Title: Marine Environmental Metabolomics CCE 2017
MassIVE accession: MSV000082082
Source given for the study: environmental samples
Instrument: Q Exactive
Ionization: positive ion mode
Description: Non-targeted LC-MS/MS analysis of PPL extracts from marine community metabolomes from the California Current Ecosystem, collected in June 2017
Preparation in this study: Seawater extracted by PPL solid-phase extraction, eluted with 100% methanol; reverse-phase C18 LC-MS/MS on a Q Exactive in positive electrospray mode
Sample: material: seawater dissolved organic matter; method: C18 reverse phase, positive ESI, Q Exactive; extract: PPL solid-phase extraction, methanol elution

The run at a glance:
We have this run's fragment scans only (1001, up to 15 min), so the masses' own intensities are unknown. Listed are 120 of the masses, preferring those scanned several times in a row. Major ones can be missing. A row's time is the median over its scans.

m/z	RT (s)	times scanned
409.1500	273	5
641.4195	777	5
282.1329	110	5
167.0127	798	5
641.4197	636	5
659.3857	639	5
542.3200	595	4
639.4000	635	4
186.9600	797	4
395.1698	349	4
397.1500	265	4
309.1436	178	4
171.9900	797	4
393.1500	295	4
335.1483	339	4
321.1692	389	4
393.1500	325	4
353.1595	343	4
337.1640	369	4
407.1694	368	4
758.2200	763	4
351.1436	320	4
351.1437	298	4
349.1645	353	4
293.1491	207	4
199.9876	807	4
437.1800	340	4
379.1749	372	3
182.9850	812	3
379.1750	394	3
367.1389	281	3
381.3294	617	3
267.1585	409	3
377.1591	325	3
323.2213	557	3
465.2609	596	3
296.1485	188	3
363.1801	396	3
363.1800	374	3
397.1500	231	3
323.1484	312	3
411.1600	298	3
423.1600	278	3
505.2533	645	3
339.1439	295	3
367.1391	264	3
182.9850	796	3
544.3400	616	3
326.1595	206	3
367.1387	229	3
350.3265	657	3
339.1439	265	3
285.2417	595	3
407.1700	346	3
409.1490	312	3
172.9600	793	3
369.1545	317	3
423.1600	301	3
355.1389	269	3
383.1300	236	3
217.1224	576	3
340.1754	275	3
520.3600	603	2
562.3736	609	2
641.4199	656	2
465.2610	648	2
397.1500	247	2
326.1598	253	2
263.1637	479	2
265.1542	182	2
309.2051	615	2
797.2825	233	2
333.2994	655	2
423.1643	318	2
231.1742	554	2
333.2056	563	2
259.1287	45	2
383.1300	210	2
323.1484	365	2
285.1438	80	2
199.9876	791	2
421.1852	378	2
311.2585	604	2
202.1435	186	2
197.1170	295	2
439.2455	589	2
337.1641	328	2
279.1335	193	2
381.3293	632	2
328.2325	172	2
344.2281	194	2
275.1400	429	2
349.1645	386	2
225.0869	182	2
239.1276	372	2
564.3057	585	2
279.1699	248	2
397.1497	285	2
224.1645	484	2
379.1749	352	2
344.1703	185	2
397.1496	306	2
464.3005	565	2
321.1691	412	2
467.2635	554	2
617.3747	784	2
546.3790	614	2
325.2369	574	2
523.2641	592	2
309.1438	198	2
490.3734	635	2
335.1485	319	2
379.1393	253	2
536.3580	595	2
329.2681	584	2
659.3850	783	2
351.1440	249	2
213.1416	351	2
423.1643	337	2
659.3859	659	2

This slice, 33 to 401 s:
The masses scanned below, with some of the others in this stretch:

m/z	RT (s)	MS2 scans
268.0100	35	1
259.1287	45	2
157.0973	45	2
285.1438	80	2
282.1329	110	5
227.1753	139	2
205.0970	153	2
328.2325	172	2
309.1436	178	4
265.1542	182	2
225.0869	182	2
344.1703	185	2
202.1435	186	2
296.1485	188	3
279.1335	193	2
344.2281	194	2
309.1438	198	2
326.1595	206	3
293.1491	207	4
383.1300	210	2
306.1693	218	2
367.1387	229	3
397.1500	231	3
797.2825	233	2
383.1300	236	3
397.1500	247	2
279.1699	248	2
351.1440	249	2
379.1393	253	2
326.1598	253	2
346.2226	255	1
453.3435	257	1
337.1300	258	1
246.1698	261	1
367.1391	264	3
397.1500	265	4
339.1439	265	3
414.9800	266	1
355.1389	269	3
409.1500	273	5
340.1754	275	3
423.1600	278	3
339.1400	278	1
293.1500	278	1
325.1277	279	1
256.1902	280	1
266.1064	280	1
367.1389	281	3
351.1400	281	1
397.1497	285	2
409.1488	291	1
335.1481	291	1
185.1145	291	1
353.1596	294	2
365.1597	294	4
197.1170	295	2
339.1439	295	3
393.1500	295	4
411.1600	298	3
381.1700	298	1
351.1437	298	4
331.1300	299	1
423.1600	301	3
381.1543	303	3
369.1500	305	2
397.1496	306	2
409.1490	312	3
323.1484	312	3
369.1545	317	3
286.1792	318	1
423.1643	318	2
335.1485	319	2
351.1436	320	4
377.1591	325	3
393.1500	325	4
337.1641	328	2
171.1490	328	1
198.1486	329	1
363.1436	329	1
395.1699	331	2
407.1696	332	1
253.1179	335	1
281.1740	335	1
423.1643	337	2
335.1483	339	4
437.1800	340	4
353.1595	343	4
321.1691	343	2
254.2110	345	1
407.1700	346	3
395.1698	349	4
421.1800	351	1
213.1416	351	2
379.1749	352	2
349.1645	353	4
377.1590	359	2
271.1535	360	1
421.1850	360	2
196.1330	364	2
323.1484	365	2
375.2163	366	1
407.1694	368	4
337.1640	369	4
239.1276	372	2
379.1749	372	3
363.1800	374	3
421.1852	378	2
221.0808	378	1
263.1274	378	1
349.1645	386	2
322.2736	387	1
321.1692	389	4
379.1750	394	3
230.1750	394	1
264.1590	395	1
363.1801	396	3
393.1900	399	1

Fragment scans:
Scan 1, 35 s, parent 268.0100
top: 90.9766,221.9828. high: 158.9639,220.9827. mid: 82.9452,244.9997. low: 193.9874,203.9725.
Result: Reads as inorganic or metal-containing ion.

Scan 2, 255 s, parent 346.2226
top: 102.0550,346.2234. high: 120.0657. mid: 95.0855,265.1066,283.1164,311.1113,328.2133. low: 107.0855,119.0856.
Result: Ion C17H32NO6+, likely [M+H]+ of C17H31NO6; structure open.
Peak assignments: m/z 346.2234 C17H32NO6+ (precursor) | m/z 120.0657 C4H10NO3+ | m/z 119.0856 C9H11+ | m/z 107.0855 C8H11+ | m/z 102.0550 C4H8NO2+ | m/z 95.0855 C7H11+

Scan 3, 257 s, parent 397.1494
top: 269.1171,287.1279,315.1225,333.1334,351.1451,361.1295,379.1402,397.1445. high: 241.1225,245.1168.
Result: Mass differences fit H2O to 379.1402, 2 H2O to 361.1295, CH2O2 to 351.1451, CH2O2 + H2O to 333.1334.

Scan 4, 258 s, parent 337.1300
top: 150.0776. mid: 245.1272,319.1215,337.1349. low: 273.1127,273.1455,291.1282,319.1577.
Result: Likely calcium adduct ion: CaC14H26O5Na+.

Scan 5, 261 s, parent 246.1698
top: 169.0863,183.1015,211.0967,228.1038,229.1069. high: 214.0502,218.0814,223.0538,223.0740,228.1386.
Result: Ion formula probably C12H24NO4+.

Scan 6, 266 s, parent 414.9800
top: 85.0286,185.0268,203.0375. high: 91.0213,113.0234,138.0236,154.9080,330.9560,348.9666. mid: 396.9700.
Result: Mass differences fit H2O to 396.9700. Small ions: 113.0234 C5H5O3+, 85.0286 C4H5O2+. Formula candidates: C17H13Cl2O6S+ 0.11.

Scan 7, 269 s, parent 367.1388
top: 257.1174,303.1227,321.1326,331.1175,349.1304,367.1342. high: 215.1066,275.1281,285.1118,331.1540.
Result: Mass differences fit 2 H2O to 331.1175, CH2O2 to 321.1326, CH2O2 + H2O to 303.1227.

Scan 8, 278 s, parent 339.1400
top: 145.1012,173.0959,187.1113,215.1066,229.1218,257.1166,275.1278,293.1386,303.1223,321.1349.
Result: Likely calcium adduct ion: CaC17H28O2Cl+.

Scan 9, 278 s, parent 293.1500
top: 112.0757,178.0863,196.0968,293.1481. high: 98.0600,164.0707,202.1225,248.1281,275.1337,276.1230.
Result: Ion formula probably C15H21N2O4+. This scan alone may not settle the call.
Peak assignments: m/z 293.1481 C15H21N2O4+ (precursor) | m/z 276.1230 C15H18NO4+ loss of NH3 | m/z 248.1281 C14H18NO3+ loss of CH3NO | m/z 202.1225 C13H16NO+ loss of C2H5NO3 | m/z 196.0968 C10H14NO3+ loss of C5H7NO | m/z 178.0863 C10H12NO2+ loss of C5H9NO2 | m/z 164.0707 C9H10NO2+ loss of C6H11NO2 | m/z 112.0757 C6H10NO+ loss of C9H11NO3 | m/z 98.0600 C5H8NO+ loss of C10H13NO3

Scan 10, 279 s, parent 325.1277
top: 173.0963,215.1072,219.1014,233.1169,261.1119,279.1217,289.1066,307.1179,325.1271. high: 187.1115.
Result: Ion C16H21O7+, likely [M+H]+ of C16H20O7; structure open.
Peak assignments: m/z 325.1271 C16H21O7+ (precursor) | m/z 307.1179 C16H19O6+ loss of H2O | m/z 289.1066 C16H17O5+ loss of 2 H2O | m/z 261.1119 C15H17O4+ loss of CH2O2 + H2O | m/z 233.1169 C14H17O3+ loss of C2H4O4 | m/z 219.1014 C13H15O3+ loss of C3H6O4 | m/z 215.1072 C14H15O2+ loss of C2H6O5 | m/z 187.1115 C13H15O+ loss of C3H6O6 | m/z 173.0963 C12H13O+ loss of C4H8O6

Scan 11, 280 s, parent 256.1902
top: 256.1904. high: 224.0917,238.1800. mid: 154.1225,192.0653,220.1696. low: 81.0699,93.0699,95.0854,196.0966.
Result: Ion C14H26NO3+, likely [M+H]+ of C14H25NO3; structure open.
Peak assignments: m/z 256.1904 C14H26NO3+ (precursor) | m/z 238.1800 C14H24NO2+ loss of H2O | m/z 220.1696 C14H22NO+ loss of 2 H2O | m/z 154.1225 C9H16NO+ loss of C5H10O2 | m/z 95.0854 C7H11+ loss of C7H15NO3 | m/z 93.0699 C7H9+ loss of C7H17NO3 | m/z 81.0699 C6H9+ loss of C8H17NO3

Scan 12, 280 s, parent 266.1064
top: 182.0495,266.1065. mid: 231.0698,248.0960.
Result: [M+H]+ of C11H15N5OS, probably CSc1nc(NCC=C(C)CO)c2[nH]cnc2n1. Class: Imidazopyrimidines.
Peak assignments: m/z 266.1065 C11H16N5OS+ (precursor) | m/z 248.0960 C11H14N5S+ loss of H2O | m/z 231.0698 C11H11N4S+ loss of H2O + NH3 | m/z 182.0495 C6H8N5S+ (piece *Nc1nc(SC)nc2nc[nH]c12)
Chance of each structure for C11H15N5OS [M+H]+: CSc1nc(NCC=C(C)CO)c2[nH]cnc2n1, p=0.80 | none of these, p=0.20

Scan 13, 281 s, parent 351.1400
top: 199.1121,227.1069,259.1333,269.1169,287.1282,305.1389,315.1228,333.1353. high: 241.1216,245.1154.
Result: Likely calcium adduct ion: CaC18H28O2Cl+.

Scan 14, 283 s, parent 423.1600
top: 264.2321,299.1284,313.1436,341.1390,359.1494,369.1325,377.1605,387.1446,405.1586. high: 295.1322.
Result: Likely calcium adduct ion: CaC16H33NO7S+. This scan alone may not settle the call.

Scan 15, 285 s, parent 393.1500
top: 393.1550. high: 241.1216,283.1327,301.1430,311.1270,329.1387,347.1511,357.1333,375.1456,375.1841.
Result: Likely calcium adduct ion: CaC15H31NO6S+.

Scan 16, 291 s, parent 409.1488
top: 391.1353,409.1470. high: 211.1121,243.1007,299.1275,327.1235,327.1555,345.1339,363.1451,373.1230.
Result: Composition C20H25O9+; not identified further.
Peak assignments: m/z 409.1470 C20H25O9+ (precursor) | m/z 363.1451 C19H23O7+ loss of CH2O2 | m/z 345.1339 C19H21O6+ loss of CH2O2 + H2O | m/z 327.1235 C19H19O5+ | m/z 299.1275 C18H19O4+ loss of C2H6O5 | m/z 243.1007 C15H15O3+ loss of C5H10O6 | m/z 211.1121 C15H15O+ loss of C5H10O8

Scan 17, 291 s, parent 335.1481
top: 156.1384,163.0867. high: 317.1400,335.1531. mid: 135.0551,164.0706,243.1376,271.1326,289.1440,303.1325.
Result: Composition C18H23O6+; not identified further.

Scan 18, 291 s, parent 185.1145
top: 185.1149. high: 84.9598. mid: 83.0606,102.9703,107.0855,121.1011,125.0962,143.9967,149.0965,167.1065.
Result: Reads as inorganic or metal-containing ion. This scan alone may not settle the call.

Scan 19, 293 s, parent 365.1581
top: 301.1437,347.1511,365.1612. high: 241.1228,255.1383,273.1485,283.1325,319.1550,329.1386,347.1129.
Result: Ion C19H25O7+, likely [M+H]+ of C19H24O7; structure open.
Peak assignments: m/z 365.1612 C19H25O7+ (precursor) | m/z 329.1386 C19H21O5+ loss of 2 H2O | m/z 319.1550 C18H23O5+ loss of CH2O2 | m/z 301.1437 C18H21O4+ loss of CH2O2 + H2O | m/z 283.1325 C18H19O3+ | m/z 273.1485 C17H21O3+ loss of C2H4O4 | m/z 255.1383 C17H19O2+ loss of C2H6O5 | m/z 241.1228 C16H17O2+ loss of C3H8O5

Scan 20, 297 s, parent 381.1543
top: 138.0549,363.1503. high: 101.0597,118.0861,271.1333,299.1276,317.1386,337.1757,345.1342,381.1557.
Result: Mass differences fit 2 H2O to 345.1342, CH2O2 + H2O to 317.1386. Small ions: 138.0549 C7H8NO2+, 118.0861 C5H12NO2+, 101.0597 C5H9O2+.

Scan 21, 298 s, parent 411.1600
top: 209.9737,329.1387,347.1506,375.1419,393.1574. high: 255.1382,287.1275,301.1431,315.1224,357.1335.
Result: Reads as metal adduct ion.

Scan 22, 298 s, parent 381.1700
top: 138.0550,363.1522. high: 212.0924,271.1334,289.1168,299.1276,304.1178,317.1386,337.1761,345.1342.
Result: Likely calcium adduct ion: CaC17H29N2O5+.

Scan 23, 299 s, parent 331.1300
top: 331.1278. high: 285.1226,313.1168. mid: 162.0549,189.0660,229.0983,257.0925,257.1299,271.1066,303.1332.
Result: Composition C17H19N2O5+; not identified further.

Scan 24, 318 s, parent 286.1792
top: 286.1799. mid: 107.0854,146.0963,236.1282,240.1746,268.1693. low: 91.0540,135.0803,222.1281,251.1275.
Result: Composition C18H24NO2+; not identified further.
Peak assignments: m/z 286.1799 C18H24NO2+ (precursor) | m/z 268.1693 C18H22NO+ loss of H2O | m/z 240.1746 C17H22N+ loss of CH2O2 | m/z 222.1281 C16H16N+ | m/z 146.0963 C10H12N+ loss of C8H12O2 | m/z 135.0803 C9H11O+ loss of C9H13NO | m/z 107.0854 C8H11+ loss of C10H13NO2 | m/z 91.0540 C7H7+ loss of C11H17NO2

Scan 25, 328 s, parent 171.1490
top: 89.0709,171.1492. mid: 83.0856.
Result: Ion C9H19N2O+, likely [M+H]+ of C9H18N2O; structure open.
Peak assignments: m/z 171.1492 C9H19N2O+ (precursor) | m/z 89.0709 C3H9N2O+ loss of C6H10 | m/z 83.0856 C6H11+ loss of C3H8N2O
Chance of each structure for C9H18N2O [M+H]+: 2-amino-N-cyclohexylpropanamide, CC(N)C(=O)NC1CCCCC1, p=0.08 | 2-(methylamino)-N-(1-methylcyclopentyl)acetamide, CNCC(=O)NC1(C)CCCC1, p=0.04 | 1-Cyclohexyl-3-ethylurea, CCNC(=O)NC1CCCCC1, p=0.04 | none of these, p=0.84

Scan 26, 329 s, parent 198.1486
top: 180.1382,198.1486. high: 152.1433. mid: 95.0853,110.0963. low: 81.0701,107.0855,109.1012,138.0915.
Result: Composition C11H20NO2+; not identified further.
Peak assignments: m/z 198.1486 C11H20NO2+ (precursor) | m/z 180.1382 C11H18NO+ loss of H2O | m/z 152.1433 C10H18N+ loss of CH2O2 | m/z 138.0915 C8H12NO+ loss of C3H8O | m/z 110.0963 C7H12N+ loss of C4H8O2 | m/z 109.1012 C8H13+ loss of C3H7NO2 | m/z 107.0855 C8H11+ loss of C3H9NO2 | m/z 95.0853 C7H11+ loss of C4H9NO2 | m/z 81.0701 C6H9+ loss of C5H11NO2

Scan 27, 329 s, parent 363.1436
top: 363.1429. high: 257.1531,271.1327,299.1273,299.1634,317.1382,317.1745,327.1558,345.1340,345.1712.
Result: Composition C19H23O7+; not identified further.
Peak assignments: m/z 363.1429 C19H23O7+ (precursor) | m/z 345.1340 C19H21O6+ loss of H2O | m/z 317.1382 C18H21O5+ loss of CH2O2 | m/z 299.1273 C18H19O4+ loss of CH2O2 + H2O | m/z 271.1327 C17H19O3+ loss of C2H4O4 | m/z 257.1531 C17H21O2+ loss of C2H2O5

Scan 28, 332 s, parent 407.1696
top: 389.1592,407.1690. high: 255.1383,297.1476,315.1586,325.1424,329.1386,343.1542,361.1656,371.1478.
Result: Ion C21H27O8+, likely [M+H]+ of C21H26O8; structure open.
Peak assignments: m/z 407.1690 C21H27O8+ (precursor) | m/z 389.1592 C21H25O7+ loss of H2O | m/z 371.1478 C21H23O6+ loss of 2 H2O | m/z 361.1656 C20H25O6+ loss of CH2O2 | m/z 343.1542 C20H23O5+ loss of CH2O2 + H2O | m/z 329.1386 C19H21O5+ loss of C2H6O3 | m/z 325.1424 C20H21O4+ | m/z 315.1586 C19H23O4+ loss of C2H4O4 | m/z 297.1476 C19H21O3+ loss of C2H6O5 | m/z 255.1383 C17H19O2+ loss of C4H8O6

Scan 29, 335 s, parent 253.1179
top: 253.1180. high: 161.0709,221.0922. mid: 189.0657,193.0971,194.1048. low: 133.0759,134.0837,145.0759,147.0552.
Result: Composition C12H17N2O4+; not identified further.
Peak assignments: m/z 253.1180 C12H17N2O4+ (precursor) | m/z 221.0922 C11H13N2O3+ loss of CH4O | m/z 194.1048 C10H14N2O2+• | m/z 193.0971 C10H13N2O2+ loss of C2H4O2 | m/z 189.0657 C10H9N2O2+ | m/z 161.0709 C9H9N2O+ loss of C3H8O3 | m/z 147.0552 C8H7N2O+ loss of C4H10O3 | m/z 133.0759 C8H9N2+ loss of C4H8O4

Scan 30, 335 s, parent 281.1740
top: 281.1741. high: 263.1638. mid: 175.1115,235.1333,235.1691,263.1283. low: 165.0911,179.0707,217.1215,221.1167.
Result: Ion C16H25O4+, likely [M+H]+ of C16H24O4; structure open.
Peak assignments: m/z 281.1741 C16H25O4+ (precursor) | m/z 263.1638 C16H23O3+ loss of H2O | m/z 235.1691 C15H23O2+ loss of CH2O2 | m/z 235.1333 C14H19O3+ loss of C2H6O | m/z 221.1167 C13H17O3+ loss of C3H8O | m/z 217.1215 C14H17O2+ | m/z 179.0707 C10H11O3+ loss of C6H14O | m/z 175.1115 C12H15O+ loss of C4H10O3 | m/z 165.0911 C10H13O2+ loss of C6H12O2

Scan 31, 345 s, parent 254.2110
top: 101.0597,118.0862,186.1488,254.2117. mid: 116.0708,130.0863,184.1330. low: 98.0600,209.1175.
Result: Composition C15H28NO2+; not identified further.
Peak assignments: m/z 254.2117 C15H28NO2+ (precursor) | m/z 186.1488 C10H20NO2+ loss of C5H8 | m/z 184.1330 C10H18NO2+ loss of C5H10 | m/z 130.0863 C6H12NO2+ loss of C9H16 | m/z 118.0862 C5H12NO2+ loss of C10H16 | m/z 116.0708 C5H10NO2+ loss of C10H18 | m/z 101.0597 C5H9O2+ loss of C10H19N

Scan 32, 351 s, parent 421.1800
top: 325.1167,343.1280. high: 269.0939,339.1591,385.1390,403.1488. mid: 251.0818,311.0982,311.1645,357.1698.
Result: No annotation.

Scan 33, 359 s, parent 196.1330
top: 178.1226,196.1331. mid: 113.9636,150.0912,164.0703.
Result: Composition C11H18NO2+; not identified further.
Peak assignments: m/z 196.1331 C11H18NO2+ (precursor) | m/z 178.1226 C11H16NO+ loss of H2O | m/z 150.0912 C9H12NO+ loss of C2H6O

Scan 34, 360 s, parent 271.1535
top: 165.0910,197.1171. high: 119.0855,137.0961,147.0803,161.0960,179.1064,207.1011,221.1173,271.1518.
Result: Ion C14H23O5+, likely [M+H]+ of C14H22O5; structure open.
Peak assignments: m/z 271.1518 C14H23O5+ (precursor) | m/z 221.1173 C13H17O3+ | m/z 207.1011 C12H15O3+ | m/z 197.1171 C11H17O3+ loss of C3H6O2 | m/z 179.1064 C11H15O2+ loss of C3H8O3 | m/z 165.0910 C10H13O2+ loss of C4H10O3 | m/z 161.0960 C11H13O+ | m/z 147.0803 C10H11O+ | m/z 137.0961 C9H13O+ loss of C5H10O4 | m/z 119.0855 C9H11+ loss of C5H12O5

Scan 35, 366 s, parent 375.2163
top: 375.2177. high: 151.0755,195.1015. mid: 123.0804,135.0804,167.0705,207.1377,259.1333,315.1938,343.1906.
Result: Composition C22H31O5+; not identified further. Class: Prenol lipids.
Peak assignments: m/z 375.2177 C22H31O5+ (precursor) | m/z 343.1906 C21H27O4+ loss of CH4O | m/z 259.1333 C16H19O3+ loss of C6H12O2 | m/z 207.1377 C13H19O2+ loss of C9H12O3 | m/z 195.1015 C11H15O3+ loss of C11H16O2 | m/z 167.0705 C9H11O3+ | m/z 151.0755 C9H11O2+ | m/z 135.0804 C9H11O+ | m/z 123.0804 C8H11O+
Chance of each structure: COC1=CC(C)C2CC3OC(=O)CC4C(C)=C(OC)CC(C2(C)C1=O)C34C as [M+H]+, p=0.20 | Nigakilactone B, COC1=CC(C)C2CC3OC(=O)CC4C(C)C(OC)C(O)C(C2(C)C1=O)C34C as [M+H-H2O]+, p=0.13 | none of these, p=0.67

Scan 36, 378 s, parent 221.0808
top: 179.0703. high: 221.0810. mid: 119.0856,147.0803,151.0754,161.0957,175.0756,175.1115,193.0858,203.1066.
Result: Composition C12H13O4+; not identified further.
Peak assignments: m/z 221.0810 C12H13O4+ (precursor) | m/z 193.0858 C11H13O3+ loss of CO | m/z 179.0703 C10H11O3+ loss of C2H2O | m/z 175.0756 C11H11O2+ loss of CH2O2 | m/z 151.0754 C9H11O2+ loss of C3H2O2 | m/z 147.0803 C10H11O+ loss of C2H2O3 | m/z 119.0856 C9H11+ loss of C3H2O4

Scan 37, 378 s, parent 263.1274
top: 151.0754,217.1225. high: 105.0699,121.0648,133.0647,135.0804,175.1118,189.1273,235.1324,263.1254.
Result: Level 3: related to the [M+H]+ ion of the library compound, CC(C(=O)O)=C1CCC2(C)CCC(=O)C(C)C2C1=O, with -H2 (-2.0157 Da). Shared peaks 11, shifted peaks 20. So [M+H]+ of C15H18O4. The link is tentative.
Peak assignments: m/z 263.1254 C15H19O4+ (precursor) | m/z 235.1324 C14H19O3+ loss of CO | m/z 217.1225 C14H17O2+ loss of CH2O2 | m/z 189.1273 C13H17O+ loss of C2H2O3 | m/z 175.1118 C12H15O+ loss of C3H4O3 | m/z 151.0754 C9H11O2+ loss of C6H8O2 | m/z 135.0804 C9H11O+ loss of C6H8O3 | m/z 133.0647 C9H9O+ loss of C6H10O3 | m/z 121.0648 C8H9O+ loss of C7H10O3 | m/z 105.0699 C8H9+ loss of C7H10O4

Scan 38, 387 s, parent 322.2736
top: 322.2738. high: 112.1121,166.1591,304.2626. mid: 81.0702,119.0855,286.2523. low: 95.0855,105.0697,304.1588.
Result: Composition C20H36NO2+; not identified further.
Peak assignments: m/z 322.2738 C20H36NO2+ (precursor) | m/z 304.2626 C20H34NO+ loss of H2O | m/z 286.2523 C20H32N+ loss of 2 H2O | m/z 166.1591 C11H20N+ loss of C9H16O2 | m/z 119.0855 C9H11+ | m/z 112.1121 C7H14N+ | m/z 105.0697 C8H9+ | m/z 95.0855 C7H11+ | m/z 81.0702 C6H9+
Chance of each structure for C20H35NO2 [M+H]+: CCC(O)C(C)=CCC(C)C=C1CN2CCCCC2C(C)(O)C1, p=0.18 | none of these, p=0.82

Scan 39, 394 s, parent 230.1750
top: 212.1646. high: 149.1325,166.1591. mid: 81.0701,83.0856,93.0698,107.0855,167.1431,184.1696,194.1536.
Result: Ion C12H24NO3+, likely [M+H]+ of C12H23NO3; structure open. Class: Fatty Acyls.
Peak assignments: m/z 212.1646 C12H22NO2+ loss of H2O | m/z 194.1536 C12H20NO+ loss of 2 H2O | m/z 184.1696 C11H22NO+ loss of CH2O2 | m/z 167.1431 C11H19O+ loss of CH5NO2 | m/z 166.1591 C11H20N+ loss of CH2O2 + H2O | m/z 149.1325 C11H17+ | m/z 107.0855 C8H11+ | m/z 93.0698 C7H9+ | m/z 83.0856 C6H11+ loss of C6H13NO3 | m/z 81.0701 C6H9+ loss of C6H15NO3
Chance of each structure for C12H23NO3 [M+H]+: 12-amino-12-oxododecanoic acid, NC(=O)CCCCCCCCCCC(=O)O (in silico), p=0.21 | none of these, p=0.79

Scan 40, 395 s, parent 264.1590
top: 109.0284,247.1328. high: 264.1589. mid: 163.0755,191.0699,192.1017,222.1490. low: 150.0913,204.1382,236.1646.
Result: Composition C15H22NO3+; not identified further.
Peak assignments: m/z 264.1589 C15H22NO3+ (precursor) | m/z 247.1328 C15H19O3+ loss of NH3 | m/z 222.1490 C13H20NO2+ loss of C2H2O | m/z 192.1017 C11H14NO2+ loss of C4H8O | m/z 191.0699 C11H11O3+ loss of C4H11N | m/z 163.0755 C10H11O2+ loss of C5H11NO | m/z 109.0284 C6H5O2+ loss of C9H17NO

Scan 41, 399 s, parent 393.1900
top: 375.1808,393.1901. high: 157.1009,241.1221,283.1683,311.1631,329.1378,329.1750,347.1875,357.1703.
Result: Ion C21H29O7+, likely [M+H]+ of C21H28O7; structure open. Class: Prenol lipids.
Peak assignments: m/z 393.1901 C21H29O7+ (precursor) | m/z 375.1808 C21H27O6+ loss of H2O | m/z 357.1703 C21H25O5+ loss of 2 H2O | m/z 329.1750 C20H25O4+ loss of CH2O2 + H2O | m/z 329.1378 C19H21O5+ | m/z 311.1631 C20H23O3+ | m/z 283.1683 C19H23O2+ loss of C2H6O5 | m/z 241.1221 C16H17O2+ loss of C5H12O5 | m/z 157.1009 C12H13+

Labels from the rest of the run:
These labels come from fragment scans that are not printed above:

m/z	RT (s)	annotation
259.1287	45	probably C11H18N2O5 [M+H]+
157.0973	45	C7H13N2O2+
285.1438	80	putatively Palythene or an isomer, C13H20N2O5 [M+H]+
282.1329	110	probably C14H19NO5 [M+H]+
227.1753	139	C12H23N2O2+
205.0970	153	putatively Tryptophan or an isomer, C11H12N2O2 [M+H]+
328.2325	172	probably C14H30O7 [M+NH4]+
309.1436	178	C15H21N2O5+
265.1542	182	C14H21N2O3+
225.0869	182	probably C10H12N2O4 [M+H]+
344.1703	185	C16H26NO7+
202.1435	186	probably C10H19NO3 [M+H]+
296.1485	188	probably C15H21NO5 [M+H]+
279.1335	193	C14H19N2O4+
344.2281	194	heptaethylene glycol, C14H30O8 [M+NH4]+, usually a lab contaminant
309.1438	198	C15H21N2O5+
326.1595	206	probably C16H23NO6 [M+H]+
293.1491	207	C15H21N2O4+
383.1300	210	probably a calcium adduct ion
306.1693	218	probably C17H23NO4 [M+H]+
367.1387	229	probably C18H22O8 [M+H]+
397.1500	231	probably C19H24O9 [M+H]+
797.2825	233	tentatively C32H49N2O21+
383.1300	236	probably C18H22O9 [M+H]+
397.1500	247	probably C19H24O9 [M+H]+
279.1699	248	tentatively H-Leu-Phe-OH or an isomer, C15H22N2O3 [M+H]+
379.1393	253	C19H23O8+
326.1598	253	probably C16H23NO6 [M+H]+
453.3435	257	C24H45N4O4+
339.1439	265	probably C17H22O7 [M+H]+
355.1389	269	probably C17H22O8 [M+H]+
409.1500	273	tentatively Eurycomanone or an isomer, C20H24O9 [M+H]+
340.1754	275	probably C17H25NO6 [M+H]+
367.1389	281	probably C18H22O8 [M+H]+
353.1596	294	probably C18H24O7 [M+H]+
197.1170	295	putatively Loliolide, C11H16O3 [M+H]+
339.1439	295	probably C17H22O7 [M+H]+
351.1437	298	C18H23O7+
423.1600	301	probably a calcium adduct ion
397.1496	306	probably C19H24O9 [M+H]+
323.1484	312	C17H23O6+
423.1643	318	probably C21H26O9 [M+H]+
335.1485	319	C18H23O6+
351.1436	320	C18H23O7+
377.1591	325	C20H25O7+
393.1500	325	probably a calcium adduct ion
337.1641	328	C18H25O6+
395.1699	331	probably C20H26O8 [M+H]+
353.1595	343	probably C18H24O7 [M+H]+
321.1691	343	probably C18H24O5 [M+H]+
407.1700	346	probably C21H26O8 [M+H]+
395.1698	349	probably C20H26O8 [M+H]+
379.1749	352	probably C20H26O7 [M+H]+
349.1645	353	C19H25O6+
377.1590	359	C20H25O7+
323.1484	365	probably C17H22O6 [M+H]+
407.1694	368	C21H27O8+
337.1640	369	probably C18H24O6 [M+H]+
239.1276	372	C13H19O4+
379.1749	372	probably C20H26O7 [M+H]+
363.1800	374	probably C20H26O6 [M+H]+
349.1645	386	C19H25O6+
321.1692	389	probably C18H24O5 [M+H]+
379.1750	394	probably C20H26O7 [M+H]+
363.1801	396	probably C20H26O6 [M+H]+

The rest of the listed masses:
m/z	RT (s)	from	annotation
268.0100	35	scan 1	probably an inorganic or metal-containing ion
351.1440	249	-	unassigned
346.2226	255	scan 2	probably C17H31NO6 [M+H]+
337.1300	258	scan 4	probably a calcium adduct ion
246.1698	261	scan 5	tentatively C12H24NO4+
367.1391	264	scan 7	unassigned
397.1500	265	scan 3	unassigned
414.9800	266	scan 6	unassigned
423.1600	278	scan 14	probably a calcium adduct ion
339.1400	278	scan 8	probably a calcium adduct ion
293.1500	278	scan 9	tentatively C15H21N2O4+
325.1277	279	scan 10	probably C16H20O7 [M+H]+
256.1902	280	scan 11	probably C14H25NO3 [M+H]+
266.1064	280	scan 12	likely CSc1nc(NCC=C(C)CO)c2[nH]cnc2n1, C11H15N5OS [M+H]+
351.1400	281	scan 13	probably a calcium adduct ion
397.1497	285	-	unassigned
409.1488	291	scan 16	C20H25O9+
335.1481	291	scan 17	probably C18H23O6+
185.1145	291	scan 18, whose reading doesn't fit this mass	unassigned
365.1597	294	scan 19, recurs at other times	probably C19H24O7 [M+H]+ (perhaps background, or a peak's tail)
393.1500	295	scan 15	probably a calcium adduct ion
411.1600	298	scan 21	probably a metal adduct ion
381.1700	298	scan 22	probably a calcium adduct ion
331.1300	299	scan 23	probably C17H19N2O5+
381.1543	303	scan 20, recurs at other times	unassigned (perhaps background, or a peak's tail)
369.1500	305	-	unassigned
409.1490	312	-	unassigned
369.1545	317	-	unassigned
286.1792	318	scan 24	C18H24NO2+
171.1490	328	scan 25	probably C9H18N2O [M+H]+
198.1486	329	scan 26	C11H20NO2+
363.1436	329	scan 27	C19H23O7+
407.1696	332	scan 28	probably C21H26O8 [M+H]+
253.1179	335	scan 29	C12H17N2O4+
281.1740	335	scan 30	probably C16H24O4 [M+H]+
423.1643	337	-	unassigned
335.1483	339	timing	probably [M+H-H2O]+ of the molecule that gives 353.1595 (C18H24O7)
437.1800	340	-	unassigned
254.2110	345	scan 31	C15H28NO2+
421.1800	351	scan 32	unassigned
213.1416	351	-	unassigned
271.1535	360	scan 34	probably C14H22O5 [M+H]+
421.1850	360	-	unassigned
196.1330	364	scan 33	C11H18NO2+
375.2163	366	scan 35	C22H31O5+
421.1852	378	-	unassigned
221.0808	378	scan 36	C12H13O4+
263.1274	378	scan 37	probably C15H18O4 [M+H]+
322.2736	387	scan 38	C20H36NO2+
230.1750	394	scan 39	probably C12H23NO3 [M+H]+
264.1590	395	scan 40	C15H22NO3+
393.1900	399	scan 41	probably C21H28O7 [M+H]+

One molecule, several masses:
- At 343 s, 2 masses probably come from one molecule, C18H24O7: 353.1595 [M+H]+ and 335.1483 [M+H-H2O]+.